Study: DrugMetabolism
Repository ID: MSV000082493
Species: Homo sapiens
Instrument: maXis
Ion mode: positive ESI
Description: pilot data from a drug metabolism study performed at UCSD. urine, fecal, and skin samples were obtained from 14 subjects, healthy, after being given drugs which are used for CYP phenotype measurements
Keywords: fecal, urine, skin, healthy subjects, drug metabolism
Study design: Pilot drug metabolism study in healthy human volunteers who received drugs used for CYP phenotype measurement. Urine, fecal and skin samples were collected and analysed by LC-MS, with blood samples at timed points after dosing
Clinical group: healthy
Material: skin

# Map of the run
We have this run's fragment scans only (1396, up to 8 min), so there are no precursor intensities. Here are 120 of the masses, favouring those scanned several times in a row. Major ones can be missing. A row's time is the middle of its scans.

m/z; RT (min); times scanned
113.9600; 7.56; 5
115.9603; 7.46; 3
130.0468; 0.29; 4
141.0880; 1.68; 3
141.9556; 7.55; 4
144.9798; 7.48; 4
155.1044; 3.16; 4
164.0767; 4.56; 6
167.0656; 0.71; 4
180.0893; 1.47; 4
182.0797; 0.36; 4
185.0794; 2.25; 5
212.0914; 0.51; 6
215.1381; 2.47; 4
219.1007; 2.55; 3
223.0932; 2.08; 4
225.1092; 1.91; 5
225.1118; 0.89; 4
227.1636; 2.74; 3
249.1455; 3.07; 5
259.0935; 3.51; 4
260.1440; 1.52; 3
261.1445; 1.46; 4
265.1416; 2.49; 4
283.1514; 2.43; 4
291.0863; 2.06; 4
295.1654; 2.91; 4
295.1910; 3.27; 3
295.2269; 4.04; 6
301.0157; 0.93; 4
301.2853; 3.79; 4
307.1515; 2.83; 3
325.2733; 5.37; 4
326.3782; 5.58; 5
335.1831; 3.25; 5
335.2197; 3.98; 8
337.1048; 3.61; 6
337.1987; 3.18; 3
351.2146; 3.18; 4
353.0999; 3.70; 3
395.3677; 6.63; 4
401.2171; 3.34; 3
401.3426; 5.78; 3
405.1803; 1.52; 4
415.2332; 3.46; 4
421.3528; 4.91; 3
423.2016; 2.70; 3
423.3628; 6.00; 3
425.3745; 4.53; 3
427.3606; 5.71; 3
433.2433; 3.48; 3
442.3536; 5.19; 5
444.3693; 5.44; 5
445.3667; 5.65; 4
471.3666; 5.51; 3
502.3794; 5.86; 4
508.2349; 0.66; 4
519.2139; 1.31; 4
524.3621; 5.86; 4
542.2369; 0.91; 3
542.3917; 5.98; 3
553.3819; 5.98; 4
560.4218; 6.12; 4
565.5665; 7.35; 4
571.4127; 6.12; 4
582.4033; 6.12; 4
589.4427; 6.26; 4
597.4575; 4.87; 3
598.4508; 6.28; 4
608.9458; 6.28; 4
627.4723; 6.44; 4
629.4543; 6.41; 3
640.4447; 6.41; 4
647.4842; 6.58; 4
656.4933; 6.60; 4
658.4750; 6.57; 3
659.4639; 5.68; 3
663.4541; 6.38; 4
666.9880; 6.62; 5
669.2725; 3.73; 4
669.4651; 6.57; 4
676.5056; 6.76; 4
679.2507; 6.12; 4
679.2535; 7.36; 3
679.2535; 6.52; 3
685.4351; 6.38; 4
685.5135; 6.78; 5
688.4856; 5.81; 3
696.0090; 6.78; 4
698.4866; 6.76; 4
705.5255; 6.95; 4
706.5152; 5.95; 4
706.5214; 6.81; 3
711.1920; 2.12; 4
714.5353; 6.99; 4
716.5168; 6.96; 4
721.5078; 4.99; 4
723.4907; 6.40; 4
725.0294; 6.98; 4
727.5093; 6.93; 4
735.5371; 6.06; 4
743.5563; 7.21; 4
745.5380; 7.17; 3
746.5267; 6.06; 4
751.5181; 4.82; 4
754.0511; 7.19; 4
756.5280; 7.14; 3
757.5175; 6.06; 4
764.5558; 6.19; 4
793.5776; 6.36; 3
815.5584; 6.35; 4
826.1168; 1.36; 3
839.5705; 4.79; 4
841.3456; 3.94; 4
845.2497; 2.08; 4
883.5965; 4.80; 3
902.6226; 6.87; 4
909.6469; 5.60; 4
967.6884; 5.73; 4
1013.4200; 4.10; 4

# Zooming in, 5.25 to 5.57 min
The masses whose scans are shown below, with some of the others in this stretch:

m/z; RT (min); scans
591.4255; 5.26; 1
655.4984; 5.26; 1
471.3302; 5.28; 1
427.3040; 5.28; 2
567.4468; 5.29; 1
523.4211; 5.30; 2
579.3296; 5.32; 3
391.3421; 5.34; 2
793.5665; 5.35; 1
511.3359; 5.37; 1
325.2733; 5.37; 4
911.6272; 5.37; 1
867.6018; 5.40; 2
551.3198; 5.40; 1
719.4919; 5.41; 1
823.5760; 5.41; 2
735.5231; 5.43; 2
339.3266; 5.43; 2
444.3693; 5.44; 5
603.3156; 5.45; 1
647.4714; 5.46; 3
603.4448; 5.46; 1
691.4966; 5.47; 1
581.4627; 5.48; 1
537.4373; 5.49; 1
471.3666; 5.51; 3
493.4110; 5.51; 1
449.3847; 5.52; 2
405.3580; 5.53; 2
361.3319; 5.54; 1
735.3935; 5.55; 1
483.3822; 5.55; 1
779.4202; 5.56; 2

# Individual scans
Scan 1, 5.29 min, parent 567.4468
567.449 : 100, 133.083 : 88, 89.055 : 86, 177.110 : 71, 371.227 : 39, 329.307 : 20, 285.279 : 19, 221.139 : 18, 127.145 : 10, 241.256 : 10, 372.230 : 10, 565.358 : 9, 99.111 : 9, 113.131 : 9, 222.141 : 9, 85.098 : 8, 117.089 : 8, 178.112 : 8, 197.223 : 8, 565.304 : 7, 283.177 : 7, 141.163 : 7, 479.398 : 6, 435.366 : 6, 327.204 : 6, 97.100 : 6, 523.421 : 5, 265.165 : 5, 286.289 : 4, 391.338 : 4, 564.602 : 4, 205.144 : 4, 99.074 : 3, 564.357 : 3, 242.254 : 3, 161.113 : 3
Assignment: Ion formula C30H63O9+; adduct and structure open. This scan alone may not settle the call.

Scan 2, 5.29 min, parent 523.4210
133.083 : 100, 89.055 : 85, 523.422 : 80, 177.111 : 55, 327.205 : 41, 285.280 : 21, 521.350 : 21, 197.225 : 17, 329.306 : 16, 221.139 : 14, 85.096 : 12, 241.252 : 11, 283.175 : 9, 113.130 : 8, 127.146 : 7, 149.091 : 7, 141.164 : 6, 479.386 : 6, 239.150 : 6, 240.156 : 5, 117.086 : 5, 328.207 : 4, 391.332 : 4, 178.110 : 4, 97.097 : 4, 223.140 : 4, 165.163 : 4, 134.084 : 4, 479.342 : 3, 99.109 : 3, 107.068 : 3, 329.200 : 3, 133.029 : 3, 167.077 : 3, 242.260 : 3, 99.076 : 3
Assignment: Ion formula probably C28H59O8+. This scan alone may not settle the call.

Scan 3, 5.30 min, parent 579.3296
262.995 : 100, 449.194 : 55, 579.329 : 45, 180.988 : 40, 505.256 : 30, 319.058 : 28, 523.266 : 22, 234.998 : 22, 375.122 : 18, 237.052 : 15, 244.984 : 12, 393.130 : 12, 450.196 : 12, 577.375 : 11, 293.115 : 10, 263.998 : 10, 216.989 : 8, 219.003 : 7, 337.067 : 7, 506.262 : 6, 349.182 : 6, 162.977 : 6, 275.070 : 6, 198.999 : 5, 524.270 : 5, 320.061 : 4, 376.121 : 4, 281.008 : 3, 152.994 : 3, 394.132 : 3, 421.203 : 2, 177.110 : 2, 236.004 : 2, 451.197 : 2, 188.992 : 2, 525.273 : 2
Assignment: Ion formula probably C28H52O10P+. Estimated probability 0.67.
Peaks:
  162.977 C4H4O5P+
  180.988 C4H6O6P+
  198.999 C4H8O7P+
  216.989 C7H6O6P+
  219.003 C7H8O6P+
  234.998 C7H8O7P+
  244.984 C8H6O7P+
  337.067 C12H18O9P+
  393.130 C16H26O9P+
  449.194 C20H34O9P+
  505.256 C24H42O9P+ (loss of C4H10O)
  523.266 C24H44O10P+ (loss of C4H8)
  579.329 C28H52O10P+ (precursor)

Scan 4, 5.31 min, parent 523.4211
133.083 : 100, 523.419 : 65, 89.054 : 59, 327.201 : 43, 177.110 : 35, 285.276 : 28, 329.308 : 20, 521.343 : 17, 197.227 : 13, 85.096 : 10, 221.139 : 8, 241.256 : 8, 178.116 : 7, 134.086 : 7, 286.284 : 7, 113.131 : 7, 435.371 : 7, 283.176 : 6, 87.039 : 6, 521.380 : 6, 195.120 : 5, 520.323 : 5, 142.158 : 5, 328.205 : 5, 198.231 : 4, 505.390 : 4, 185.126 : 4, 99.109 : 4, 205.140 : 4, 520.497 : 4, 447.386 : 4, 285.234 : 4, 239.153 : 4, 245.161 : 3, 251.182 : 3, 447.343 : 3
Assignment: Ion formula probably C28H59O8+. This scan alone may not settle the call.

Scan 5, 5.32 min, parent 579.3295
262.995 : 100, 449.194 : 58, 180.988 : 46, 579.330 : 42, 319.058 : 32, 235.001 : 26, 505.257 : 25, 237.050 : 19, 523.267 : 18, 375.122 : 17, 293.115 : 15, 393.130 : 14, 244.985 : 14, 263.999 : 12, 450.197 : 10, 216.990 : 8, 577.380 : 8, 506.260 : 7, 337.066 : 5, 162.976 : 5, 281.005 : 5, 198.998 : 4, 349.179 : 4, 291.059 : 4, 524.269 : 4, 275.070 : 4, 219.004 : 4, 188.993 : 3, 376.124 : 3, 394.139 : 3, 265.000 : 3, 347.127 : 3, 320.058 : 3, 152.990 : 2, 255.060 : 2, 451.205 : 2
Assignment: Ion formula probably C28H52O10P+. Estimated probability 0.67.
Peaks:
  180.988 C4H6O6P+
  198.998 C4H8O7P+
  216.990 C7H6O6P+
  237.050 C8H14O6P+
  244.985 C8H6O7P+
  291.059 C11H16O7P+
  337.066 C12H18O9P+
  349.179 C16H30O6P+
  393.130 C16H26O9P+
  449.194 C20H34O9P+
  505.257 C24H42O9P+ (loss of C4H10O)
  523.267 C24H44O10P+ (loss of C4H8)
  579.330 C28H52O10P+ (precursor)

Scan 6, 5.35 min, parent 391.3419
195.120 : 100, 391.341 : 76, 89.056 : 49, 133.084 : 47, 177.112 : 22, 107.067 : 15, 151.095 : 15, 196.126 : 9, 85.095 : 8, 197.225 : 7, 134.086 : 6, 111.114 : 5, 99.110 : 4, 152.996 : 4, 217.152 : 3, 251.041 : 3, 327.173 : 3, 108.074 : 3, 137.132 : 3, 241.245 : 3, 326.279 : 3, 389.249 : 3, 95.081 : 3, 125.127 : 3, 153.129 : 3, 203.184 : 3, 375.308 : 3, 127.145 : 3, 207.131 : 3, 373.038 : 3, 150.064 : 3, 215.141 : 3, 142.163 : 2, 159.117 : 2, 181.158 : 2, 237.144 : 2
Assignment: Ion C22H47O5+, likely [M+H]+ of C22H46O5; structure open. This scan alone may not settle the call. Estimated probability 0.83.
Possible structures for C22H46O5 [M+H]+ (probability):
  2-[2-[2-(2-tetradecoxyethoxy)ethoxy]ethoxy]ethanol, CCCCCCCCCCCCCCOCCOCCOCCOCCO: 0.31
  2-[2-[2-(2-tetradecan-6-yloxyethoxy)ethoxy]ethoxy]ethanol, CCCCCCCCC(CCCCC)OCCOCCOCCOCCO: 0.07
  2-[2-[2-(2-tetradecan-7-yloxyethoxy)ethoxy]ethoxy]ethanol, CCCCCCCC(CCCCCC)OCCOCCOCCOCCO: 0.05
  2-[2-[2-(2-tetradecan-4-yloxyethoxy)ethoxy]ethoxy]ethanol, CCCCCCCCCCC(CCC)OCCOCCOCCOCCO: 0.03
  not listed: 0.54
Peaks:
  151.095 C6H15O4+
  195.120 C8H19O5+
  197.225 C14H29+
  391.341 C22H47O5+ (precursor)

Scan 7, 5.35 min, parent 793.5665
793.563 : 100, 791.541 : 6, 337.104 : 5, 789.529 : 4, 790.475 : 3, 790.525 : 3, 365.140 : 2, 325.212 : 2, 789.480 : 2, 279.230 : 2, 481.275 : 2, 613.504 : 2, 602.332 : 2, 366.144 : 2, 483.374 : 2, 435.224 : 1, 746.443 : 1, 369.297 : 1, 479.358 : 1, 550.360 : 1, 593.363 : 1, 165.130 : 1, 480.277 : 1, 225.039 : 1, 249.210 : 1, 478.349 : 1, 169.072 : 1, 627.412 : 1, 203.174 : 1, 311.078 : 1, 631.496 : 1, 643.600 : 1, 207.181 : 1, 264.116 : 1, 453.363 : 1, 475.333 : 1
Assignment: Ion formula probably C40H82NaO13+. This ion alone may not settle the call.

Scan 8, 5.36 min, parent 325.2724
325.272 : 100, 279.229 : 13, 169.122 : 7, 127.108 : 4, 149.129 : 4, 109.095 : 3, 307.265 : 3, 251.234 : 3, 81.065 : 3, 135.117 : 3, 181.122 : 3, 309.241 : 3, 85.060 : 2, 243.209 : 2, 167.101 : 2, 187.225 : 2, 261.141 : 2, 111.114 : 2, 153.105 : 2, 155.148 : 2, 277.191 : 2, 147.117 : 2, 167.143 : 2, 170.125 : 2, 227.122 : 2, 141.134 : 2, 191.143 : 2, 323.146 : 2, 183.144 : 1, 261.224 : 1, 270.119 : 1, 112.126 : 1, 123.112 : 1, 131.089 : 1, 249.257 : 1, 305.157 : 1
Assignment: Ion formula probably C20H37O3+.

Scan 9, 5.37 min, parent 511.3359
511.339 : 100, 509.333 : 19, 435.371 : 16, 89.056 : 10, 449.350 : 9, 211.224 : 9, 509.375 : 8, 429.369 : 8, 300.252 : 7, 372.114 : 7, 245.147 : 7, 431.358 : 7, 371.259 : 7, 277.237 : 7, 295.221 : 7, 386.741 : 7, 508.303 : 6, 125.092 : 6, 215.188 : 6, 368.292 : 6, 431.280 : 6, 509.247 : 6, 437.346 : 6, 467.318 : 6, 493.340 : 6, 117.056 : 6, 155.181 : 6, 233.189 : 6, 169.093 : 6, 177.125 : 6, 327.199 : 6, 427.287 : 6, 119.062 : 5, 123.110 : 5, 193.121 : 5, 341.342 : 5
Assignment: Ion formula probably C30H48NaO5+. This ion alone may not settle the call.

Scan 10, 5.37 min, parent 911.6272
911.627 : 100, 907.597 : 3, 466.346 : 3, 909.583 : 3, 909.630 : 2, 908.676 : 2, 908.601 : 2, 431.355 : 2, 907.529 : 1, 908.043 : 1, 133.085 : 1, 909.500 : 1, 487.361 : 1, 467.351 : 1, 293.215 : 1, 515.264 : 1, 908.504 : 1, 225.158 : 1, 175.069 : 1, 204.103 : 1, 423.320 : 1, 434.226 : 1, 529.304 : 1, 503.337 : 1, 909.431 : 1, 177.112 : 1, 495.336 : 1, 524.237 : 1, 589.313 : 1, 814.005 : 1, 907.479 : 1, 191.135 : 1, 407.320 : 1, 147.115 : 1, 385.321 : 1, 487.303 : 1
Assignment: Ion formula probably C45H92NaO16+. This spectrum alone may not be enough to confirm it.

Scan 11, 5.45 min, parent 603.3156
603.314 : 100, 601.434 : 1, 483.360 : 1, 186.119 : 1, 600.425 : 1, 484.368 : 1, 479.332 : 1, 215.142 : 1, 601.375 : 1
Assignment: Ion formula probably C28H51NaO10P+. The selected precursor is its M+2 isotope peak.

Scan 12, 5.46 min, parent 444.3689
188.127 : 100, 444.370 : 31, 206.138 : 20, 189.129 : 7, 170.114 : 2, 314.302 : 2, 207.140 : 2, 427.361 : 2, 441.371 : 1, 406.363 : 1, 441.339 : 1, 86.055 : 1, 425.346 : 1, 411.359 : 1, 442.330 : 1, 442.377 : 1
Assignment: Ion C25H50NO5+, likely [M+H]+ of C25H49NO5; structure open. Estimated probability 0.99.
Possible structures for C25H49NO5 [M+H]+ (probability):
  CCCCCCCCCCCCCCCC(=O)OCCCNC(=O)C(O)C(C)(C)CO (in silico): 0.21
  CCCCCCCCCCCCCCCC(=O)OCC(C)(C)C(O)C(=O)NCCCO: 0.06
  not listed: 0.73
Peaks:
  188.127 C9H18NO3+
  206.138 C9H20NO4+
  444.370 C25H50NO5+ (precursor)

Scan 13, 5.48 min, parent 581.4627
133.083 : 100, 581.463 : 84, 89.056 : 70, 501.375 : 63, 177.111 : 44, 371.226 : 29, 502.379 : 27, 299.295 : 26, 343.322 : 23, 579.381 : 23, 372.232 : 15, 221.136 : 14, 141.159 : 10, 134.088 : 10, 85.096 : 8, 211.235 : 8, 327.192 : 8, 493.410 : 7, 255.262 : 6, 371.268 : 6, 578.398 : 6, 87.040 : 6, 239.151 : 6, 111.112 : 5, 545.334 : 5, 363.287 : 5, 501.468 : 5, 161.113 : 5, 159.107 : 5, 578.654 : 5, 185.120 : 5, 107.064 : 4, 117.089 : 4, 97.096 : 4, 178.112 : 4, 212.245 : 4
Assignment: Ion C31H65O9+, likely [M+H]+ of C31H64O9; structure open.

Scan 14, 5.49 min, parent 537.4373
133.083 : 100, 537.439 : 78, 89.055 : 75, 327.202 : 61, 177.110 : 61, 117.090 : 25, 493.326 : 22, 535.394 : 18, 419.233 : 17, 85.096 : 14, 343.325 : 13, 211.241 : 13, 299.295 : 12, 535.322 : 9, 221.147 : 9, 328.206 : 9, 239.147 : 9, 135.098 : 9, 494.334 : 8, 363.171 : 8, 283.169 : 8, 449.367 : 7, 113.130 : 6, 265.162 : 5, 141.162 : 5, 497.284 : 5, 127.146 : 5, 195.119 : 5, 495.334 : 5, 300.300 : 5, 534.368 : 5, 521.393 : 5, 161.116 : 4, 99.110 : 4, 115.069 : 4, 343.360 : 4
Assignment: Ion C29H61O8+, likely [M+H]+ of C29H60O8; structure open.

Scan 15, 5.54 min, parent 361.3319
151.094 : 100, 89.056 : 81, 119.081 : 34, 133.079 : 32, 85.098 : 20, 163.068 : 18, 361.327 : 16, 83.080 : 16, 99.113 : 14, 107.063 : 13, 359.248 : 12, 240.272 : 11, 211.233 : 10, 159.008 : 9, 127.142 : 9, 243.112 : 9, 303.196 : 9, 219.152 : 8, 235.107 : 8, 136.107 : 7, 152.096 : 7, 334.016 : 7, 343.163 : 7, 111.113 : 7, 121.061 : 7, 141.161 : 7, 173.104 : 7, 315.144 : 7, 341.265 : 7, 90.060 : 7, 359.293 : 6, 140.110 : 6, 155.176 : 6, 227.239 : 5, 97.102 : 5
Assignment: Ion C21H45O4+, likely [M+H]+ of C21H44O4; structure open. Some main peaks are unassigned, so the spectrum may be mixed.

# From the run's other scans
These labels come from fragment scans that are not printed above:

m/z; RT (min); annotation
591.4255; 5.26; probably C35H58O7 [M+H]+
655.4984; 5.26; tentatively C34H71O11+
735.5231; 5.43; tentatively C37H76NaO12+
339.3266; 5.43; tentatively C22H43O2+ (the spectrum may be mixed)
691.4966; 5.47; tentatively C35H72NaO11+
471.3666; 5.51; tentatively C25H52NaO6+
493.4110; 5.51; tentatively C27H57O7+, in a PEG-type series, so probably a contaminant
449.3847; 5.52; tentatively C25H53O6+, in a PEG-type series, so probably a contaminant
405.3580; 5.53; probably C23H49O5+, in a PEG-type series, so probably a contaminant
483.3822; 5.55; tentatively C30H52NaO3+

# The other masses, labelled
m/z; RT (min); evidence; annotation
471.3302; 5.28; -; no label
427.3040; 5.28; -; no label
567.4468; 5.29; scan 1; probably C30H63O9+
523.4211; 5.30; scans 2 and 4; tentatively C28H59O8+
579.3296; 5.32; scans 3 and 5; tentatively C28H52O10P+
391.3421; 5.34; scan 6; probably C22H46O5 [M+H]+
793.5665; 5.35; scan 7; tentatively C40H82NaO13+
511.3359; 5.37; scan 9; tentatively C30H48NaO5+
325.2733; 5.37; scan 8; tentatively C20H37O3+
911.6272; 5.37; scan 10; tentatively C45H92NaO16+
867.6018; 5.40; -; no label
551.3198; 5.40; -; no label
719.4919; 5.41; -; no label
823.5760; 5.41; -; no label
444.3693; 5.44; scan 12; probably C25H49NO5 [M+H]+
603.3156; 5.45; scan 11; perhaps an isotope peak of C28H51NaO10P+
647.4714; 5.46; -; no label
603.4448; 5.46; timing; probably [M+Na]+ of the molecule that gives 581.4627 (C31H64O9), in a PEG-type series, so probably a contaminant
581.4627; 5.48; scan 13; probably C31H64O9 [M+H]+, in a PEG-type series, so probably a contaminant
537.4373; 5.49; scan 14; probably C29H60O8 [M+H]+, in a PEG-type series, so probably a contaminant
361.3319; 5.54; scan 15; probably C21H44O4 [M+H]+ (the spectrum may be mixed), in a PEG-type series, so probably a contaminant
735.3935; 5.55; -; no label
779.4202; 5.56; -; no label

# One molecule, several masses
- At 5.48 min, 2 masses probably come from one molecule, C31H64O9, in a PEG-type series, so probably a contaminant: 581.4627 [M+H]+ and 603.4448 [M+Na]+.